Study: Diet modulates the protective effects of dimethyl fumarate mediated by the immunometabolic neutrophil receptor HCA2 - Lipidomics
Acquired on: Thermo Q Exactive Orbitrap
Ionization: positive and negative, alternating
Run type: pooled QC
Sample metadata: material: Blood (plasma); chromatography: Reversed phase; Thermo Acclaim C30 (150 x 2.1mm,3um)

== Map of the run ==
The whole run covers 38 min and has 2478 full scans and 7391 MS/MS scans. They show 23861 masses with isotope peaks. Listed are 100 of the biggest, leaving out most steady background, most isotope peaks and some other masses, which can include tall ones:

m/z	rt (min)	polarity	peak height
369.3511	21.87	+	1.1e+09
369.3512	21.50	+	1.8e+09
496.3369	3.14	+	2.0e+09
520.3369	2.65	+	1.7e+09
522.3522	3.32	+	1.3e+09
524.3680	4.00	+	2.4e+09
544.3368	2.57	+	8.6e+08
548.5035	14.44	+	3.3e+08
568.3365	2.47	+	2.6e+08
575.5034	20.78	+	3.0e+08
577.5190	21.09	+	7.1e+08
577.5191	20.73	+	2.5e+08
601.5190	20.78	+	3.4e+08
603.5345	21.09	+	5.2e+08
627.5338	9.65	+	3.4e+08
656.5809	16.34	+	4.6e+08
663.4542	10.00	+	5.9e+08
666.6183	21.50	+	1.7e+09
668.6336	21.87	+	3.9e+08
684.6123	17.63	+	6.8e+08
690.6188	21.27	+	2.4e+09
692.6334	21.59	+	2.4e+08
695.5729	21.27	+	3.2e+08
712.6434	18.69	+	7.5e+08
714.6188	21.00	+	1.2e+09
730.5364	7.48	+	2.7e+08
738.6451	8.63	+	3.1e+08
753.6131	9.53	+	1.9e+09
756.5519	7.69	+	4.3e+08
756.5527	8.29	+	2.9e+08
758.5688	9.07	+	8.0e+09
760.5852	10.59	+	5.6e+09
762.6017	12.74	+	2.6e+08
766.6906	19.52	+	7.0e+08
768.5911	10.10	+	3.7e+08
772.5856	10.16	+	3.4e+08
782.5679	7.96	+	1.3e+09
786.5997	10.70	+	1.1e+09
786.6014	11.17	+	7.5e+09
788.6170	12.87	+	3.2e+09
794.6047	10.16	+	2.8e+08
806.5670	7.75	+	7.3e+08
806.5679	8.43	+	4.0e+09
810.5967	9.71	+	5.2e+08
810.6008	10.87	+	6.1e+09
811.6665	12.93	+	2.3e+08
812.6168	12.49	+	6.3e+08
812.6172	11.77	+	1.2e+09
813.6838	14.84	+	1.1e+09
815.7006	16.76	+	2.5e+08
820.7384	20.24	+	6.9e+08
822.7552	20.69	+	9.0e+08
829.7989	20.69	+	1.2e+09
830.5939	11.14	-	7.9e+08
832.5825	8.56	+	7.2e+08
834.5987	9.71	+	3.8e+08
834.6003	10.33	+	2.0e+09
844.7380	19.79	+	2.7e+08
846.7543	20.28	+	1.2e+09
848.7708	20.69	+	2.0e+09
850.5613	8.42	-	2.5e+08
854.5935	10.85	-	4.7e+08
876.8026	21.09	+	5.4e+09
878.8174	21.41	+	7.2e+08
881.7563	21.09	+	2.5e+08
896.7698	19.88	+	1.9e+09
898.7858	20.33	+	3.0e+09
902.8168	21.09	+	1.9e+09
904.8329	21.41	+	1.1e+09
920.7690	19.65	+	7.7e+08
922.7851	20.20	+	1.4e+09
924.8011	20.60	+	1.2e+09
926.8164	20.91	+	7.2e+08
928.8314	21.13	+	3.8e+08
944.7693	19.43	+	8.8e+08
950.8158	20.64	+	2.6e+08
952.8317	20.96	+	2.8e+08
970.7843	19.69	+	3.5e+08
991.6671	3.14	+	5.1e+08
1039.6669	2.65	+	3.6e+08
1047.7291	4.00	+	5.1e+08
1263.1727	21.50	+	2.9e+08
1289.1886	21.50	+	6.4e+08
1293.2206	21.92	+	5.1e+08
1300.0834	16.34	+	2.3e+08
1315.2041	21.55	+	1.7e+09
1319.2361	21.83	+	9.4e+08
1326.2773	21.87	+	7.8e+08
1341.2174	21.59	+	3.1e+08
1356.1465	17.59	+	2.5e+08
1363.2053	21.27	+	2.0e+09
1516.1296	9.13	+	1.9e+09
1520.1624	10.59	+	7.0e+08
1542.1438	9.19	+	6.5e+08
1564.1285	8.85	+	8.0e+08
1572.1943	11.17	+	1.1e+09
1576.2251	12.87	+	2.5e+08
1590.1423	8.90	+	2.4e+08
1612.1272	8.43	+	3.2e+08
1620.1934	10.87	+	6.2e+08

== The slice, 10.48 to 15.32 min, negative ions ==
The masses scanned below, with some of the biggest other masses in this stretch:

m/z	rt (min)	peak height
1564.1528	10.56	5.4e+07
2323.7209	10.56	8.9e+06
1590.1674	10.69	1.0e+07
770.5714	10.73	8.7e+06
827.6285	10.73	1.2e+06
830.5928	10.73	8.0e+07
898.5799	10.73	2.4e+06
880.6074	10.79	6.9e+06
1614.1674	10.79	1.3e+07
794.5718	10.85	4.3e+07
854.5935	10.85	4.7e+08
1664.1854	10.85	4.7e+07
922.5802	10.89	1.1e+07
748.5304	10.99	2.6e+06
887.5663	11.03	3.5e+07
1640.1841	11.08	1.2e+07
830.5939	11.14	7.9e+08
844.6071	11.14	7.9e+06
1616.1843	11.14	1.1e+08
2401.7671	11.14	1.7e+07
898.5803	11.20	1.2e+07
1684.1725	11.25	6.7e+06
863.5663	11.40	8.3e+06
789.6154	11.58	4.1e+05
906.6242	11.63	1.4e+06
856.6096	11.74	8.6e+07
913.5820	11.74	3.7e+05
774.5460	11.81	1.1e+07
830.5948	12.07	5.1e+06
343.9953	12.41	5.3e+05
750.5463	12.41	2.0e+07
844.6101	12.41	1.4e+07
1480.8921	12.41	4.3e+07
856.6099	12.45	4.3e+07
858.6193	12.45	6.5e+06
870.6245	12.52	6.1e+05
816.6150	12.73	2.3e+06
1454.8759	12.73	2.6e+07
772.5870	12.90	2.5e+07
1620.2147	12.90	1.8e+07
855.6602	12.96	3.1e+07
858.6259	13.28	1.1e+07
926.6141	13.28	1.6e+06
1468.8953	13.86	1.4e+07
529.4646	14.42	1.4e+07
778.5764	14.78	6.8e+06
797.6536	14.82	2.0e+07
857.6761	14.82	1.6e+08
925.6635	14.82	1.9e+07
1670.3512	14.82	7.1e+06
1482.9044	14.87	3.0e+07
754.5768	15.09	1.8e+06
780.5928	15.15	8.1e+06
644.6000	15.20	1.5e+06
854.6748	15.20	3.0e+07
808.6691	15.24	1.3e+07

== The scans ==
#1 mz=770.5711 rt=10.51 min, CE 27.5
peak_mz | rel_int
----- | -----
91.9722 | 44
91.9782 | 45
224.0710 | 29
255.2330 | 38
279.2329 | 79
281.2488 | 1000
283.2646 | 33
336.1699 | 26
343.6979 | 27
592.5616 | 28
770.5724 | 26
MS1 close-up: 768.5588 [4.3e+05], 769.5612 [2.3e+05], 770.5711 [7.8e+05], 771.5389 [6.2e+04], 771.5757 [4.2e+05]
C43H81NO8P-; most likely C43H82NO8P as [M-H]-. No structure assigned.
Peaks:
  770.5724 = C43H81NO8P- precursor
  281.2488 = C18H33O2-
  279.2329 = C18H31O2-
Chance of each structure for C43H82NO8P [M-H]-:
  PE-NMe2(18:1(11Z)/18:1(9Z)), CCCCCCC=CCCCCCCCCCC(=O)OCC(COP(=O)(O)OCCN(C)C)OC(=O)CCCCCCCC=CCCCCCCCC 0.14
  not listed 0.86

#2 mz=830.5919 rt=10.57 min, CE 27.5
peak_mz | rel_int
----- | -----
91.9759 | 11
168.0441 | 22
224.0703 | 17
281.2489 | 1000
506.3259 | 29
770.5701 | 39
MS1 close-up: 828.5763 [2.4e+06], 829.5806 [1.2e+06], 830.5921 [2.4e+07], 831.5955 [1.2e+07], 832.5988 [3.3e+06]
Level 3: PC 18:1_18:1 | C44H84NO8P | [M+HCOO]-. Double-bond positions are not determined.
Peaks:
  281.2489 = C18H33O2-

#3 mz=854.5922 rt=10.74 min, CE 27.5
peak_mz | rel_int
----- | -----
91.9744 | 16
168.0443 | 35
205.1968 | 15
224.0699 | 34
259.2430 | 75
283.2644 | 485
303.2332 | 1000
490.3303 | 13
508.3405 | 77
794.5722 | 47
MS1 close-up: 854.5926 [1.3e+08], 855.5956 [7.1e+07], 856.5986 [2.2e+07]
The fragments point to phosphatidylcholine: PC 18:0_20:4, C46H84NO8P, [M+HCOO]-. Double-bond positions are not determined.
Peaks:
  794.5722 = C45H81NO8P- (loss of C2H4O2)
  508.3405 = C25H51NO7P-
  303.2332 = C20H31O2-
  283.2644 = C18H35O2-
  259.2430 = C19H31-

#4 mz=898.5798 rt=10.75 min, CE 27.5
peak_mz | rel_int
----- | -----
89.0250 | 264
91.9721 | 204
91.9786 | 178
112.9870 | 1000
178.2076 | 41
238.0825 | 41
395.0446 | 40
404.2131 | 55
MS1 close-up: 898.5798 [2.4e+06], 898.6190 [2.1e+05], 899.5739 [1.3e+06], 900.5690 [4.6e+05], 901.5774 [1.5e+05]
Elutes with scan 2, and the two masses fit one molecule, C44H84NO8P, as [M+HCOO]- there and [M+HCOO+HCOONa]- here. The ion is then C46H86NNaO12P-.
Peaks:
  238.0825 = C6H18NNaO5P-
  112.9870 = C2H2NaO4-
  89.0250 = C3H5O3-

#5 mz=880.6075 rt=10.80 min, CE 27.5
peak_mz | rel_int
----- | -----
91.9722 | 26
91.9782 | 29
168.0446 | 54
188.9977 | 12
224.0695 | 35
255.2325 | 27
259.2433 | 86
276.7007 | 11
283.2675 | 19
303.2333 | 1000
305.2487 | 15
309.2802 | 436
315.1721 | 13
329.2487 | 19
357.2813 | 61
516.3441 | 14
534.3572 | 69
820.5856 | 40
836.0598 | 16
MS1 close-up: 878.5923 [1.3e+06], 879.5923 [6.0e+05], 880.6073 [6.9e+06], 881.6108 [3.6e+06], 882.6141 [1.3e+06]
The fragments point to phosphatidylcholine: PC 20:1_20:4, C48H86NO8P, [M+HCOO]-.
Peaks:
  534.3572 = C27H53NO7P-
  357.2813 = C24H37O2-
  309.2802 = C20H37O2-
  303.2333 = C20H31O2-
  259.2433 = C19H31-

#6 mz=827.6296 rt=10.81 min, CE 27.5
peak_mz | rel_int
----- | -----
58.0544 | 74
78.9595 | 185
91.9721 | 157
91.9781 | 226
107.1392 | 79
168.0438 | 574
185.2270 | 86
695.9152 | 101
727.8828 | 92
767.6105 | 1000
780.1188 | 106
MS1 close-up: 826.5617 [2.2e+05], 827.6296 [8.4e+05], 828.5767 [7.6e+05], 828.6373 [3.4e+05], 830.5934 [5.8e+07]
Fragments are those of a sphingomyelin. Mass fits SM 40:3;O2, C45H87N2O6P, as [M+HCOO]-.
Peaks:
  767.6105 = C44H84N2O6P- (loss of C2H4O2)
  185.2270 = C13H29-
  168.0438 = C4H11NO4P-
  78.9595 = O3P-

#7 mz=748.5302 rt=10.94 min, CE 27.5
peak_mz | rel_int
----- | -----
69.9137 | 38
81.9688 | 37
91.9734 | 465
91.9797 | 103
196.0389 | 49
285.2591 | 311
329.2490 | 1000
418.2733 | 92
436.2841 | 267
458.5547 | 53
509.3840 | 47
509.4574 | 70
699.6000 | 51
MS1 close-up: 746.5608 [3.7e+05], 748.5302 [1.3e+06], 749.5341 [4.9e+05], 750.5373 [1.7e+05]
C43H75NO7P-; most likely C43H76NO7P as [M-H]-. No structure assigned.
Peaks:
  509.4574 = C32H61O4-
  436.2841 = C21H43NO6P-
  418.2733 = C21H41NO5P-
  329.2490 = C22H33O2-
  285.2591 = C21H33-
  196.0389 = C5H11NO5P-

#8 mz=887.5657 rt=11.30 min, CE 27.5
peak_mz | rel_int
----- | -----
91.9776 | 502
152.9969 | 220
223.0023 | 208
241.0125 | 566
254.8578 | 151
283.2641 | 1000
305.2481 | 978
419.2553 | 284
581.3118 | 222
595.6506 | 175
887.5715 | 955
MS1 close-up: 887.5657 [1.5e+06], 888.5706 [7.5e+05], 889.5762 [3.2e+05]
phosphatidylinositol; PI 18:0_20:3; C47H85O13P; [M-H]-.
Peaks:
  887.5715 = C47H84O13P- precursor
  581.3118 = C27H50O11P-
  305.2481 = C20H33O2-
  283.2641 = C18H35O2-
  241.0125 = C6H10O8P-
  223.0023 = C6H8O7P-
  152.9969 = C3H6O5P-

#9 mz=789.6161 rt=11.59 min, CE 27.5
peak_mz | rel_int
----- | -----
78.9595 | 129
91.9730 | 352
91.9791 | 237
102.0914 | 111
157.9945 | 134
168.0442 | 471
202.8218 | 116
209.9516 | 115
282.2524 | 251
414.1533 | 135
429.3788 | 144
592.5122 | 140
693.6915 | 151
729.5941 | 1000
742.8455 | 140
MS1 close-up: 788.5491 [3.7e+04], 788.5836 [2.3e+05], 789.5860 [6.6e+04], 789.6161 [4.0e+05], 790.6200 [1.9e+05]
SM 37:1;O2, C42H85N2O6P, [M+HCOO]-; sphingomyelin by its class-specific fragments.
Peaks:
  729.5941 = C41H82N2O6P- (loss of C2H4O2)
  429.3788 = C29H49O2-
  168.0442 = C4H11NO4P-
  102.0914 = C5H12NO-
  78.9595 = O3P-

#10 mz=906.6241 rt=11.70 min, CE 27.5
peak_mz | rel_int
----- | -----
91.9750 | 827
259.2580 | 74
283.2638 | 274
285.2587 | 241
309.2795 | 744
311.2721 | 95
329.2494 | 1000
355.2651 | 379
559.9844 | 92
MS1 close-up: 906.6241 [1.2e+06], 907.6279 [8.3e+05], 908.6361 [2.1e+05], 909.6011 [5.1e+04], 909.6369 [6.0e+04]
Composition C51H89NO10P-; not identified further.
Peaks:
  329.2494 = C22H33O2-
  309.2795 = C20H37O2-
  285.2587 = C21H33-
  283.2638 = C18H35O2-

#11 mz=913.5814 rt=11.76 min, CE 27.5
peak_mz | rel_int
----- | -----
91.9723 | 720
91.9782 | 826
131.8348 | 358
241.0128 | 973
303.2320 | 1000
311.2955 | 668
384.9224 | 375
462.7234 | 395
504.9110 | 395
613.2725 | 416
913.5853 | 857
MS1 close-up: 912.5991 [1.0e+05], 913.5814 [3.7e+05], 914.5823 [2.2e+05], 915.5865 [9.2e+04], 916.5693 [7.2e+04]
Fragments are those of a phosphatidylinositol. Mass fits PI 20:0_20:4, C49H87O13P, as [M-H]-.
Peaks:
  913.5853 = C49H86O13P- precursor
  311.2955 = C20H39O2-
  303.2320 = C20H31O2-
  241.0128 = C6H10O8P-

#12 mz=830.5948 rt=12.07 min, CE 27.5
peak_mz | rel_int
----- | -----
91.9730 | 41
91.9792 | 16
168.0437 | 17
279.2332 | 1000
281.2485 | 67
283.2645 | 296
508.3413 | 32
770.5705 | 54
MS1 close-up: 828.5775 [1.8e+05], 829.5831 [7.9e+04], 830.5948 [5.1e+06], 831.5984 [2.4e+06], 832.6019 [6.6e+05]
Fragments are those of a phosphatidylcholine. Mass fits PC 18:0_18:2, C44H84NO8P, as [M+HCOO]-.
Peaks:
  770.5705 = C43H81NO8P- (loss of C2H4O2)
  283.2645 = C18H35O2-
  281.2485 = C18H33O2-
  279.2332 = C18H31O2-

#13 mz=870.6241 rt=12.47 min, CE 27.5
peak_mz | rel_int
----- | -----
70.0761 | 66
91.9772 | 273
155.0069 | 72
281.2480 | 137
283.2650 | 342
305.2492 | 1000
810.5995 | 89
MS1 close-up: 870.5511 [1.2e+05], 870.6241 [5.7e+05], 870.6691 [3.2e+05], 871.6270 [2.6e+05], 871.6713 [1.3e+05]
C48H89NO10P-; most likely C47H88NO8P as [M+HCOO]-. No structure assigned. Class: Glycerophospholipids.
Peaks:
  810.5995 = C46H85NO8P- (loss of C2H4O2)
  305.2492 = C20H33O2-
  283.2650 = C18H35O2-
  281.2480 = C18H33O2-

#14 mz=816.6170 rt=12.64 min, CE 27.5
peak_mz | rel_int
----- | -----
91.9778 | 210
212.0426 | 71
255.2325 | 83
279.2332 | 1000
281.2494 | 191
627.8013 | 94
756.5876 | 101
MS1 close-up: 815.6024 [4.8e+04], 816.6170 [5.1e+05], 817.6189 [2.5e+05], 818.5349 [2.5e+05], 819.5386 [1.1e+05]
C45H87NO9P-; most likely C44H86NO7P as [M+HCOO]-. No structure assigned. A better scan would help confirm this.
Peaks:
  756.5876 = C43H83NO7P- (loss of C2H4O2)
  281.2494 = C18H33O2-
  279.2332 = C18H31O2-
  255.2325 = C16H31O2-

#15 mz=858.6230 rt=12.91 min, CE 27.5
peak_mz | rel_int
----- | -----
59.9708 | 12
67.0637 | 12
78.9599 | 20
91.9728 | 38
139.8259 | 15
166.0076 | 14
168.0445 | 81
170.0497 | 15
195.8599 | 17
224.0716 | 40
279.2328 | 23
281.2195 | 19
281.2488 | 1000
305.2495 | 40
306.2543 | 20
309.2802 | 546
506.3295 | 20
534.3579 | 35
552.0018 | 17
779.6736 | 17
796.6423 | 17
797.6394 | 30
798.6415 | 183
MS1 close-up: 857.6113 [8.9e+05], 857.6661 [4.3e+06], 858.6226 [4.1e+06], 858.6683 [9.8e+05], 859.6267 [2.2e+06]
C47H89NO10P-; most likely C46H88NO8P as [M+HCOO]-. No structure assigned.
Peaks:
  309.2802 = C20H37O2-
  281.2488 = C18H33O2-
  168.0445 = C4H11NO4P-

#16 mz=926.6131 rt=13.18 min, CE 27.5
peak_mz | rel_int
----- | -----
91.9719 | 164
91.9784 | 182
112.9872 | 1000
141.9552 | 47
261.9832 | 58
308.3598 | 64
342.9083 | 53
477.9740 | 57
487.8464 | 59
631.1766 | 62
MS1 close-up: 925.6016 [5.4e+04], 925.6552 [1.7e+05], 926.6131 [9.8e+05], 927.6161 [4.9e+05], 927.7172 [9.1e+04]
Composition C48H90NNaO12P-; not identified further. Another ion of the same compound would help confirm this.

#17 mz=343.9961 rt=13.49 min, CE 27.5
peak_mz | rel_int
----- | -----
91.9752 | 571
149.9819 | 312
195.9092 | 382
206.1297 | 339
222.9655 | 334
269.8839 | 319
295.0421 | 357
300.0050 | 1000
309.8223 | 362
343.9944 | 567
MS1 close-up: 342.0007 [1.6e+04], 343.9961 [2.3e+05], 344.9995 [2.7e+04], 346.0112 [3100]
Reads as inorganic or metal-containing ion.

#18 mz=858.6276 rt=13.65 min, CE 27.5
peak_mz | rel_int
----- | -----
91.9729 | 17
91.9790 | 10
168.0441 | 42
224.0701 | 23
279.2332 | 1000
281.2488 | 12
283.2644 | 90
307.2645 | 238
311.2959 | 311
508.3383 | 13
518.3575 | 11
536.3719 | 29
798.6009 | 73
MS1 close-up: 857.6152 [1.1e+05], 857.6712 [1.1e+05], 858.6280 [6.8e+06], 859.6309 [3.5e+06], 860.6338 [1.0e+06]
Lipid PC 38:2 (C46H88NO8P, [M+HCOO]-); chains and positions are not fixed.
Peaks:
  798.6009 = C45H85NO8P- (loss of C2H4O2)
  311.2959 = C20H39O2-
  307.2645 = C20H35O2-
  283.2644 = C18H35O2-
  279.2332 = C18H31O2-
  168.0441 = C4H11NO4P-

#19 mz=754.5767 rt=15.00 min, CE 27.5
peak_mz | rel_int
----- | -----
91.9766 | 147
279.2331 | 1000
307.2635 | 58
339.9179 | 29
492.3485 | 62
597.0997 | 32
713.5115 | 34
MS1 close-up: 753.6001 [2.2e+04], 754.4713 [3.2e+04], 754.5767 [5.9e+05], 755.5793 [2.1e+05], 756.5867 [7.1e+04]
C43H81NO7P-; most likely C43H82NO7P as [M-H]-. No structure assigned.
Peaks:
  492.3485 = C25H51NO6P-
  307.2635 = C20H35O2-
  279.2331 = C18H31O2-

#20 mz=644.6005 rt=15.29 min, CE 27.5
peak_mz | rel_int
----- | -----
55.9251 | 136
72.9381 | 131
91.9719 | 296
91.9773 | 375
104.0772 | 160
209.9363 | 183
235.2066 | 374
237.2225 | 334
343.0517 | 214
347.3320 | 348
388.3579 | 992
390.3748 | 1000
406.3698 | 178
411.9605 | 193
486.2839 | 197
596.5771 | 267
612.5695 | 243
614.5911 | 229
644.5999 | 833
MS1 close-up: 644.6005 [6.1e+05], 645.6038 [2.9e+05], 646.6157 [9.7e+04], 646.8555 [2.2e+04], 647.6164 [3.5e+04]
Lipid Cer 42:3;O2 (C42H79NO3, [M-H]-); chains and positions are not fixed.
Peaks:
  644.5999 = C42H78NO3- precursor
  614.5911 = C41H76NO2- (loss of CH2O)
  612.5695 = C41H74NO2- (loss of CH4O)
  596.5771 = C41H74NO- (loss of CH4O2)
  406.3698 = C26H48NO2-
  390.3748 = C26H48NO-
  388.3579 = C26H46NO-
  347.3320 = C24H43O-
  237.2225 = C16H29O-
  235.2066 = C16H27O-

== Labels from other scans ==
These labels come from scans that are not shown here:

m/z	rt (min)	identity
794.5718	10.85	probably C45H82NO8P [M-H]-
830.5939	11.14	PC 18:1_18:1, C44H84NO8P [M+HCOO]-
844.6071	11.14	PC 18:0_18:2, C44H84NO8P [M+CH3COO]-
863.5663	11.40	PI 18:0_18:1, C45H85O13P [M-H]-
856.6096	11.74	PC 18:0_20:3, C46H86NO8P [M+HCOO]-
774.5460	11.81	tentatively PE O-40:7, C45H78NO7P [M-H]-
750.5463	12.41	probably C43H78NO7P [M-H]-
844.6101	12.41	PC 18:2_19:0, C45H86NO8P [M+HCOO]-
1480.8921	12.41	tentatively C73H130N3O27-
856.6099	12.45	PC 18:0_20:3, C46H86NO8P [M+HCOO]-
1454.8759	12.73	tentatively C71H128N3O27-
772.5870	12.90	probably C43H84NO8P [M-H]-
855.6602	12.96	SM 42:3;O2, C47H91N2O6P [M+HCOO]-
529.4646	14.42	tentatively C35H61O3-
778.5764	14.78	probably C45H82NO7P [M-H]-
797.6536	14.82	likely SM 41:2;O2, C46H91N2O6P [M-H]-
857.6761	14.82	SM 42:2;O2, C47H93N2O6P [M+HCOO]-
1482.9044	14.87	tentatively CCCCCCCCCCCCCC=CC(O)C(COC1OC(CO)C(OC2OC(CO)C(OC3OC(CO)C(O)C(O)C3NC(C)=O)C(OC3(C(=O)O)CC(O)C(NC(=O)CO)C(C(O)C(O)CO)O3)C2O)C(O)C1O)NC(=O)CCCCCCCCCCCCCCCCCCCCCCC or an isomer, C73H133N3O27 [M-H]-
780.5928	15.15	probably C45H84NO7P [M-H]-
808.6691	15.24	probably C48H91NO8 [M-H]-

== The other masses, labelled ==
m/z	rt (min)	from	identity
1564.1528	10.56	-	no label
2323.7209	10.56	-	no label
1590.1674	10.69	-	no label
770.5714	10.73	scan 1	probably C43H82NO8P [M-H]-
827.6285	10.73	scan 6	SM 40:3;O2, C45H87N2O6P [M+HCOO]-
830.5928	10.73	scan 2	PC 18:1_18:1, C44H84NO8P [M+HCOO]-
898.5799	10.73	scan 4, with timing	probably [M+HCOO+HCOONa]- of the molecule that gives 830.5928 (PC 18:1_18:1)
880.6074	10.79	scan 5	PC 20:1_20:4, C48H86NO8P [M+HCOO]-
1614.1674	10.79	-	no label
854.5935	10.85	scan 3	PC 18:0_20:4, C46H84NO8P [M+HCOO]-
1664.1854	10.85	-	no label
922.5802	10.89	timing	probably [M+HCOO+HCOONa]- of the molecule that gives 854.5935 (PC 18:0_20:4)
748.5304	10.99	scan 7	probably C43H76NO7P [M-H]-
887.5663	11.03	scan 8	PI 18:0_20:3, C47H85O13P [M-H]-
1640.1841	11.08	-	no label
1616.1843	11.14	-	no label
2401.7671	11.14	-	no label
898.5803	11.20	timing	probably [M+HCOO+HCOONa]- of the molecule that gives 830.5939 (PC 18:1_18:1)
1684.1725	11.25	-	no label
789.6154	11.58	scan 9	SM 37:1;O2, C42H85N2O6P [M+HCOO]-
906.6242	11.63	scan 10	C51H89NO10P-
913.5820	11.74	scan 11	PI 20:0_20:4, C49H87O13P [M-H]-
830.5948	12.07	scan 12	PC 18:0_18:2, C44H84NO8P [M+HCOO]-
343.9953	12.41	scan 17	probably an inorganic or metal-containing ion
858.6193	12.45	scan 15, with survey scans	probably an isotope peak of 856.6099, and not the ion that its scan alone suggests
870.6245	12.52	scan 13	probably C47H88NO8P [M+HCOO]-
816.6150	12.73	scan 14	probably C44H86NO7P [M+HCOO]-
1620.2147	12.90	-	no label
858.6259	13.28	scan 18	PC 38:2, C46H88NO8P [M+HCOO]-
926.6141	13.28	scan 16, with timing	probably [M+HCOO+HCOONa]- of the molecule that gives 858.6259 (PC 38:2)
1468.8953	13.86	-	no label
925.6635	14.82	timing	probably [M+HCOO+HCOONa]- of the molecule that gives 857.6761 (SM 42:2;O2)
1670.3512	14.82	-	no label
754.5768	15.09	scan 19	probably C43H82NO7P [M-H]-
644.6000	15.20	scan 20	Cer 42:3;O2, C42H79NO3 [M-H]-
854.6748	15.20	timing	probably [M+HCOO]- of the molecule that gives 808.6691 (C48H91NO8)

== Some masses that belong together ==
- At 10.73 min, 2 masses probably come from one molecule, PC 18:1_18:1 (C44H84NO8P): 830.5928 [M+HCOO]- and 898.5799 [M+HCOO+HCOONa]-.
- At 10.85 min, 2 masses probably come from one molecule, PC 18:0_20:4 (C46H84NO8P): 854.5935 [M+HCOO]- and 922.5802 [M+HCOO+HCOONa]-.
- At 11.14 min, 2 masses probably come from one molecule, PC 18:1_18:1 (C44H84NO8P): 830.5939 [M+HCOO]- and 898.5803 [M+HCOO+HCOONa]-.
- At 13.28 min, 2 masses probably come from one molecule, PC 38:2 (C46H88NO8P): 858.6259 [M+HCOO]- and 926.6141 [M+HCOO+HCOONa]-.
- At 14.82 min, 2 masses probably come from one molecule, SM 42:2;O2 (C47H93N2O6P): 857.6761 [M+HCOO]- and 925.6635 [M+HCOO+HCOONa]-.
- At 15.24 min, 2 masses probably come from one molecule, C48H91NO8: 808.6691 [M-H]- and 854.6748 [M+HCOO]-.